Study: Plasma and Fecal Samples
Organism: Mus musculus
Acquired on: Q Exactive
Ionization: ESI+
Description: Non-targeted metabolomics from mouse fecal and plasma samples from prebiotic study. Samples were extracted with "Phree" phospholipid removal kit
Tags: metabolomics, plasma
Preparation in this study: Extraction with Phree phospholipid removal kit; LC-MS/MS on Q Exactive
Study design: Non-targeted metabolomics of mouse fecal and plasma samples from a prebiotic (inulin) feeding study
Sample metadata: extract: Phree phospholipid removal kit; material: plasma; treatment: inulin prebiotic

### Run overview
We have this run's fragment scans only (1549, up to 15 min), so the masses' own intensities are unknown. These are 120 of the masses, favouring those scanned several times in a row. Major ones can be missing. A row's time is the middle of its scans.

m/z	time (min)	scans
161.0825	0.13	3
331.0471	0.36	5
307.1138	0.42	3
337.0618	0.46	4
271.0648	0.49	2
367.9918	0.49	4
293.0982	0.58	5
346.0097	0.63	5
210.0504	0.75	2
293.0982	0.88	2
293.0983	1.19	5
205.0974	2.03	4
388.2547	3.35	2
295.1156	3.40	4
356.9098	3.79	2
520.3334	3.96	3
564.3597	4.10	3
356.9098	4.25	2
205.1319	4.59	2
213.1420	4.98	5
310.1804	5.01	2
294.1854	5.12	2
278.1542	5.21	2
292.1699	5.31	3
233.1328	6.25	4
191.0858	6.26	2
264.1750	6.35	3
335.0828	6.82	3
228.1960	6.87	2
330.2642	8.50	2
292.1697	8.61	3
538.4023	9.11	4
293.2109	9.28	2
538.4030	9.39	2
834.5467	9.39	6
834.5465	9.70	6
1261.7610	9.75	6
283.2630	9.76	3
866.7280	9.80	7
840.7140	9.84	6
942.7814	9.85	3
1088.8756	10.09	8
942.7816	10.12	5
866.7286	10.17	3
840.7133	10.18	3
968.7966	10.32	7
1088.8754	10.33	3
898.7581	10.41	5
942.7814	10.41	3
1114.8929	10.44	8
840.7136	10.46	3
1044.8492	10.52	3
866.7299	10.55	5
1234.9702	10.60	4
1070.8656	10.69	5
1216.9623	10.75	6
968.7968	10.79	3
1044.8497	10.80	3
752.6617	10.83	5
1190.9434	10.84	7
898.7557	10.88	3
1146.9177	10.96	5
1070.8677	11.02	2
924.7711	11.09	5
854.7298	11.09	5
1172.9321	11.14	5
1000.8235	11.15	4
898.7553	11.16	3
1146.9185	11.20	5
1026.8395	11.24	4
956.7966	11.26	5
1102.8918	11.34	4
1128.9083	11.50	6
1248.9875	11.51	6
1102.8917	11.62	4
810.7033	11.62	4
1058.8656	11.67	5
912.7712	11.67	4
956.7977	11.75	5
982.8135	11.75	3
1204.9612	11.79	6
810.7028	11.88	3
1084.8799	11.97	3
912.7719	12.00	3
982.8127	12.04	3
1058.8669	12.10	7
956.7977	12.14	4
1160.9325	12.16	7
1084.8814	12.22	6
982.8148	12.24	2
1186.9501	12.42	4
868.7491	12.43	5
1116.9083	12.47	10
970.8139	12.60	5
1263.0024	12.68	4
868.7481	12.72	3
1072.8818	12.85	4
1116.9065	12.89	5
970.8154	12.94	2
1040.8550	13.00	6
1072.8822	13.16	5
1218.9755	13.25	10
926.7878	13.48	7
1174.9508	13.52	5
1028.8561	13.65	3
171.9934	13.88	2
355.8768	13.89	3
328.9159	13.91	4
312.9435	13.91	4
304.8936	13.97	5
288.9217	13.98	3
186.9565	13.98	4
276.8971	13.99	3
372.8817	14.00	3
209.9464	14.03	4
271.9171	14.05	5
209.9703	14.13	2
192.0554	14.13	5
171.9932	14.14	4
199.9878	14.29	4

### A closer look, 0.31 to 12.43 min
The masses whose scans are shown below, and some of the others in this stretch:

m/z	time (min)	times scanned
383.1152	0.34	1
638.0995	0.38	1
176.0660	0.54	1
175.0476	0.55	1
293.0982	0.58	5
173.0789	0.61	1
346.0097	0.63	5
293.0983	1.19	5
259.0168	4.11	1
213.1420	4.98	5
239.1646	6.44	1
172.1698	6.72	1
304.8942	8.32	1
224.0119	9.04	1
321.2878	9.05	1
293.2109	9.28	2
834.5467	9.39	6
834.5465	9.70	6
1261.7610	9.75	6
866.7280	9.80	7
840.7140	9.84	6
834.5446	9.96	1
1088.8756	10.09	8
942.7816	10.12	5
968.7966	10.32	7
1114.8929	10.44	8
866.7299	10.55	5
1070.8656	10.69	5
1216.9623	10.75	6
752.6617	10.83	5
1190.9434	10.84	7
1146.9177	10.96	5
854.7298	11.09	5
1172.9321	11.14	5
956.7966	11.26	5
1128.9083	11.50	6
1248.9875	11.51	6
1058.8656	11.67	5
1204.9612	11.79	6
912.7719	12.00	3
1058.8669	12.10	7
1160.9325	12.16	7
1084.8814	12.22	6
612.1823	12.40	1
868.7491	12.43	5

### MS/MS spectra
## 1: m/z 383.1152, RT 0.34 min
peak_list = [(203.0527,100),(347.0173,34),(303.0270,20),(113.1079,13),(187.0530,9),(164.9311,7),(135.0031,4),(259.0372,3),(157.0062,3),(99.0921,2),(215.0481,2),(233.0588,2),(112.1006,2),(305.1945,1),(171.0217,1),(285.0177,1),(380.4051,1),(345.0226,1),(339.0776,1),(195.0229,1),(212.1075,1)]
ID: Precursor loses C6H12O6 to 203.0527. By mass alone: 113.1079 C6H13N2+.

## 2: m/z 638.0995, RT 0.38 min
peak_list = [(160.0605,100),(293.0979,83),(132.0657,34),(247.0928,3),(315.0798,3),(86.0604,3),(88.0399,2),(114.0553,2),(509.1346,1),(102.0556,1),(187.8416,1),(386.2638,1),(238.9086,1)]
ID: By mass alone: 160.0605 C6H10NO4+, 132.0657 C5H10NO3+.

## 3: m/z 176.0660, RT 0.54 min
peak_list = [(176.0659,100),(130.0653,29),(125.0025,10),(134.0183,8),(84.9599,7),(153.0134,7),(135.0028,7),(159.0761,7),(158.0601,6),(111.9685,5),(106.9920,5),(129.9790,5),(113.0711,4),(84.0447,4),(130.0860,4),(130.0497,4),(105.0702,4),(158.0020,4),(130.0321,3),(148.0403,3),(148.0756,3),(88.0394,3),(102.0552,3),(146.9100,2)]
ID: Precursor loses C3H6 to 134.0183. By mass alone: 130.0497 C5H8NO3+, 113.0711 C5H9N2O+, 105.0702 C8H9+, 102.0552 C4H8NO2+, 88.0394 C3H6NO2+.

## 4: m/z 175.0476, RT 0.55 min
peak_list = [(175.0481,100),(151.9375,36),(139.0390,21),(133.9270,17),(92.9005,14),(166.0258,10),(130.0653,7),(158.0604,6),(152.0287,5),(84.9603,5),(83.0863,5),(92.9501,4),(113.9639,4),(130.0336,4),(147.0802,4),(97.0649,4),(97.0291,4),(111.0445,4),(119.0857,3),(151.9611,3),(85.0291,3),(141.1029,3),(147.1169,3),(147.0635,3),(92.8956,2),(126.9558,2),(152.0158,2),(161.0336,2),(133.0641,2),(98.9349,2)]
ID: Ion formula probably C7H8N2NaO2+. This ion alone may not settle the call.

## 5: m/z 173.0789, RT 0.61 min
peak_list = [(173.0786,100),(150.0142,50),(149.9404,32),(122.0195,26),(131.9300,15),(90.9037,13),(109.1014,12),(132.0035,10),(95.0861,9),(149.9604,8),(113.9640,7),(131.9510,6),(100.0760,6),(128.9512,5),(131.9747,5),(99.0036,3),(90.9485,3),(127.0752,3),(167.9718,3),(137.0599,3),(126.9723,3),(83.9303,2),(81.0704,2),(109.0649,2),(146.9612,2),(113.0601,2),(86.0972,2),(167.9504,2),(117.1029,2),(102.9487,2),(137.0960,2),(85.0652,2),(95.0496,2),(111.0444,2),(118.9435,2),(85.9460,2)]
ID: Ion formula probably C6H14NaO4+. This spectrum alone may not be enough to confirm it. Much of the strong signal is not assigned to this ion.

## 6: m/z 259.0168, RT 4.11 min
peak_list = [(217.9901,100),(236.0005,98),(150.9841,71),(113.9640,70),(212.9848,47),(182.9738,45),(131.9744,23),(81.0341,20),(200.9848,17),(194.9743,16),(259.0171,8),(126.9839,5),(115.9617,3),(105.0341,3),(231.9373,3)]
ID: Reads as inorganic or metal-containing ion.

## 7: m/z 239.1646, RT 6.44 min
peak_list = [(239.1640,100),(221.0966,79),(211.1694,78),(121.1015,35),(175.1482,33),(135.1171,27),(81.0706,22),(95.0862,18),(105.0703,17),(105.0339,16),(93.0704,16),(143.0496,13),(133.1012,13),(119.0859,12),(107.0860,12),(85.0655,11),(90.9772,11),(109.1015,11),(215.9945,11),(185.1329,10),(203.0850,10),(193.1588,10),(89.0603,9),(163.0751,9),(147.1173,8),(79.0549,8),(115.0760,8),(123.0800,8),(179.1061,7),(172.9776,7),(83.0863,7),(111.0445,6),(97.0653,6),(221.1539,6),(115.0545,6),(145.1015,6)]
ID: The ion is C14H23O3+.
Annotated peaks: 239.1640 C14H23O3+ (precursor) | 221.1539 C14H21O2+ (H2O lost) | 211.1694 C13H23O2+ (CO lost) | 193.1588 C13H21O+ (CH2O2 lost) | 185.1329 C14H17+ (3 H2O lost) | 179.1061 C11H15O2+ (C3H8O lost) | 175.1482 C13H19+ (CH2O2 + H2O lost) | 147.1173 C11H15+ (C3H8O3 lost) | 145.1015 C11H13+ | 135.1171 C10H15+ | 133.1012 C10H13+ | 123.0800 C8H11O+ | 121.1015 C9H13+ | 119.0859 C9H11+ | 115.0760 C6H11O2+ | 115.0545 C9H7+ | 111.0445 C6H7O2+ | 109.1015 C8H13+ | 107.0860 C8H11+ | 105.0703 C8H9+ | 105.0339 C7H5O+ | 97.0653 C6H9O+ | 95.0862 C7H11+ | 93.0704 C7H9+ | 85.0655 C5H9O+ | 83.0863 C6H11+ | 81.0706 C6H9+ | 79.0549 C6H7+

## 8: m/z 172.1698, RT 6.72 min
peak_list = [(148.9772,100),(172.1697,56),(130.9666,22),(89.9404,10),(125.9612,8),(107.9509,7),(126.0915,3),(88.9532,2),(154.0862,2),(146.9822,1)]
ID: The ion is C10H22NO+. A better scan would help confirm this. Much of the strong signal is not assigned to this ion.

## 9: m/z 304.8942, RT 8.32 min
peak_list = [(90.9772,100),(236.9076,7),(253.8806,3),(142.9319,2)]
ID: Reads as inorganic or metal-containing ion.

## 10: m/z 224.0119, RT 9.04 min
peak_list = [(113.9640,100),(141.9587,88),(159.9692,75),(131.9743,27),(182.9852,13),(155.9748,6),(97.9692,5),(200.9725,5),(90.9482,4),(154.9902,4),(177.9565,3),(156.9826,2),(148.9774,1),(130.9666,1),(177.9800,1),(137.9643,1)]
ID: Reads as inorganic or metal-containing ion.

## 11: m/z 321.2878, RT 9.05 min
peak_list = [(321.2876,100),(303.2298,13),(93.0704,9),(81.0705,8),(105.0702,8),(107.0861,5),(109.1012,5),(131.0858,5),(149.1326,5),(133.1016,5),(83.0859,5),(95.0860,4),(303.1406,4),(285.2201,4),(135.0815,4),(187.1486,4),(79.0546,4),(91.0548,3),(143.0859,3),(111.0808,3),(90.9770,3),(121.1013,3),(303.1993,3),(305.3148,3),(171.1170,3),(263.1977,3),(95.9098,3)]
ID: By mass alone: 121.1013 C9H13+, 111.0808 C7H11O+, 109.1012 C8H13+, 107.0861 C8H11+, 105.0702 C8H9+, 95.0860 C7H11+, 93.0704 C7H9+, 91.0548 C7H7+, 83.0859 C6H11+, 79.0546 C6H7+. Often a marker: 91.0548 (benzyl or tropylium); isomers are possible.

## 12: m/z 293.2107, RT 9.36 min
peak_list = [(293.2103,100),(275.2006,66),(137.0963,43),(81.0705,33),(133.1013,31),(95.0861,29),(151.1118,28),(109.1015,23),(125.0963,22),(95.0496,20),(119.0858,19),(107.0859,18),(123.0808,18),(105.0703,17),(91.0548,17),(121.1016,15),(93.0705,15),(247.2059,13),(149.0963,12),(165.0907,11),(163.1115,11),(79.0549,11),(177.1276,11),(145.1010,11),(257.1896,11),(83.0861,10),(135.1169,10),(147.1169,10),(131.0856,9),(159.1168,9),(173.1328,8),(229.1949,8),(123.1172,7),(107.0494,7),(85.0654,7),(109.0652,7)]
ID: Likely formula C18H28O3 ([M+H]+, ion C18H29O3+).
Annotated peaks: 293.2103 C18H29O3+ (precursor) | 275.2006 C18H27O2+ (H2O lost) | 257.1896 C18H25O+ (2 H2O lost) | 247.2059 C17H27O+ (CH2O2 lost) | 229.1949 C17H25+ (CH2O2 + H2O lost) | 177.1276 C12H17O+ | 173.1328 C13H17+ | 165.0907 C10H13O2+ | 163.1115 C11H15O+ | 159.1168 C12H15+ | 151.1118 C10H15O+ | 149.0963 C10H13O+ | 147.1169 C11H15+ | 145.1010 C11H13+ | 137.0963 C9H13O+ | 135.1169 C10H15+ | 133.1013 C10H13+ | 131.0856 C10H11+ | 125.0963 C8H13O+ | 123.1172 C9H15+ | 123.0808 C8H11O+ | 121.1016 C9H13+ | 119.0858 C9H11+ | 109.1015 C8H13+ | 109.0652 C7H9O+ | 107.0859 C8H11+ | 107.0494 C7H7O+ | 105.0703 C8H9+ | 95.0861 C7H11+ | 95.0496 C6H7O+ | 93.0705 C7H9+ | 91.0548 C7H7+ | 85.0654 C5H9O+ | 83.0861 C6H11+ | 81.0705 C6H9+ | 79.0549 C6H7+

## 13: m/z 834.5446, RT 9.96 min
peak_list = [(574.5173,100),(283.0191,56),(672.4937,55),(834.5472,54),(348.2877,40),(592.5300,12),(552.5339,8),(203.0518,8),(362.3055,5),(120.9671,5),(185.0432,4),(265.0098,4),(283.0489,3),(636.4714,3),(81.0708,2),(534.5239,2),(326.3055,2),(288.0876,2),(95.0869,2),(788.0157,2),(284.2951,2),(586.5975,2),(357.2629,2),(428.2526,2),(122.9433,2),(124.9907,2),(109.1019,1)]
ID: A weak lead: PI-Cer 35:0;O3, C41H82NO12P, [M+Na]+.
Annotated peaks: 834.5472 C41H82NNaO12P+ (precursor) | 672.4937 C35H72NNaO7P+ | 574.5173 C35H69NNaO3+ | 362.3055 C23H40NO2+ | 348.2877 C20H39NNaO2+ | 283.0191 C6H13NaO9P+

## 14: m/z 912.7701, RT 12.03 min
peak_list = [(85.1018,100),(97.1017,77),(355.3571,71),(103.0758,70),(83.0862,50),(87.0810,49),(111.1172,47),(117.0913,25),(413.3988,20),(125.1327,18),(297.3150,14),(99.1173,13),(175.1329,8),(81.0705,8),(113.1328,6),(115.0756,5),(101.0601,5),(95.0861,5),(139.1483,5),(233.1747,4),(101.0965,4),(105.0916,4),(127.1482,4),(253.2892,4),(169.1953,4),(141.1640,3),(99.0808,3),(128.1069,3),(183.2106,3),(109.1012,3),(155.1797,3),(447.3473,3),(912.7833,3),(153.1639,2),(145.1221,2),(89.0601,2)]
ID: By mass alone: 125.1327 C9H17+, 117.0913 C6H13O2+, 115.0756 C6H11O2+, 113.1328 C8H17+, 111.1172 C8H15+, 103.0758 C5H11O2+, 101.0601 C5H9O2+, 99.1173 C7H15+, 97.1017 C7H13+, 87.0810 C5H11O+.

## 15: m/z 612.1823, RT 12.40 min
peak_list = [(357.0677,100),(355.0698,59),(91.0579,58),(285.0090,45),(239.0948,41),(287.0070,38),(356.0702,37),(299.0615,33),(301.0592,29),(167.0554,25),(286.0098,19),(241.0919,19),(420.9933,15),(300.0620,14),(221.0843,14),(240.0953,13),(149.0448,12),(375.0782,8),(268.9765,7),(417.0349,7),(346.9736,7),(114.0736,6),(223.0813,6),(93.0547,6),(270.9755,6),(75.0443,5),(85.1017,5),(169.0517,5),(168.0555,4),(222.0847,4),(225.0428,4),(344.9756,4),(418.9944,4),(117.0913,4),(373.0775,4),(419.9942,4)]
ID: By mass alone: 149.0448 C5H9O5+, 93.0547 C3H9O3+, 75.0443 C3H7O2+.

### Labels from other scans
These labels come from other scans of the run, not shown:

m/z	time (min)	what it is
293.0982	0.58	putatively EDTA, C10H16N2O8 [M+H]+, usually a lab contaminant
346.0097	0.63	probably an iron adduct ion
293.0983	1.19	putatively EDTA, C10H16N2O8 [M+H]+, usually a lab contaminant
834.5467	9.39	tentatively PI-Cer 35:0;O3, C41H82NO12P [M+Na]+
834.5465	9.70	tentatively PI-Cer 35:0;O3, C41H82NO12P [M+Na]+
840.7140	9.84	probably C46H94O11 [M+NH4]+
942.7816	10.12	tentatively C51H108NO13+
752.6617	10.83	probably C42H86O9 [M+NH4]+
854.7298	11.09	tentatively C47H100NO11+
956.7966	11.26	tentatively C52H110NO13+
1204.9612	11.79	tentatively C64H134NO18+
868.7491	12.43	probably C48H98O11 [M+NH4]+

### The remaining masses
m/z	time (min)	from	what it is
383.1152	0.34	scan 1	no label
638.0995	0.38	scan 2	no label
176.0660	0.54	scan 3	no label
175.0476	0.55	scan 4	tentatively C7H8N2NaO2+
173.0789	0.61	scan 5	tentatively C6H14NaO4+ (the spectrum may be mixed)
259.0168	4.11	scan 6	probably an inorganic or metal-containing ion
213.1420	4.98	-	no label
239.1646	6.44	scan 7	C14H23O3+
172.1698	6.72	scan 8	probably C10H22NO+ (the spectrum may be mixed)
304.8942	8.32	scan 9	probably an inorganic or metal-containing ion
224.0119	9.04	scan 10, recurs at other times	probably an inorganic or metal-containing ion (perhaps background, or a peak's tail)
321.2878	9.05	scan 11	no label
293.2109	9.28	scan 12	probably C18H28O3 [M+H]+
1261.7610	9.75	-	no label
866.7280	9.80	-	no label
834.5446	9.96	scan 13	tentatively PI-Cer 35:0;O3, C41H82NO12P [M+Na]+
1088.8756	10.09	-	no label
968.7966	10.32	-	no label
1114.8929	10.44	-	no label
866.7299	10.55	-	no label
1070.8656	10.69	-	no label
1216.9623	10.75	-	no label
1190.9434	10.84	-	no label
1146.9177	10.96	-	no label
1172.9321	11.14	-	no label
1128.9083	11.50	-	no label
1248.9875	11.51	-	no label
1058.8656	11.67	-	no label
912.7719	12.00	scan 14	no label
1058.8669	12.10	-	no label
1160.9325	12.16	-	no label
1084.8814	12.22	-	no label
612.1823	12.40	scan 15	no label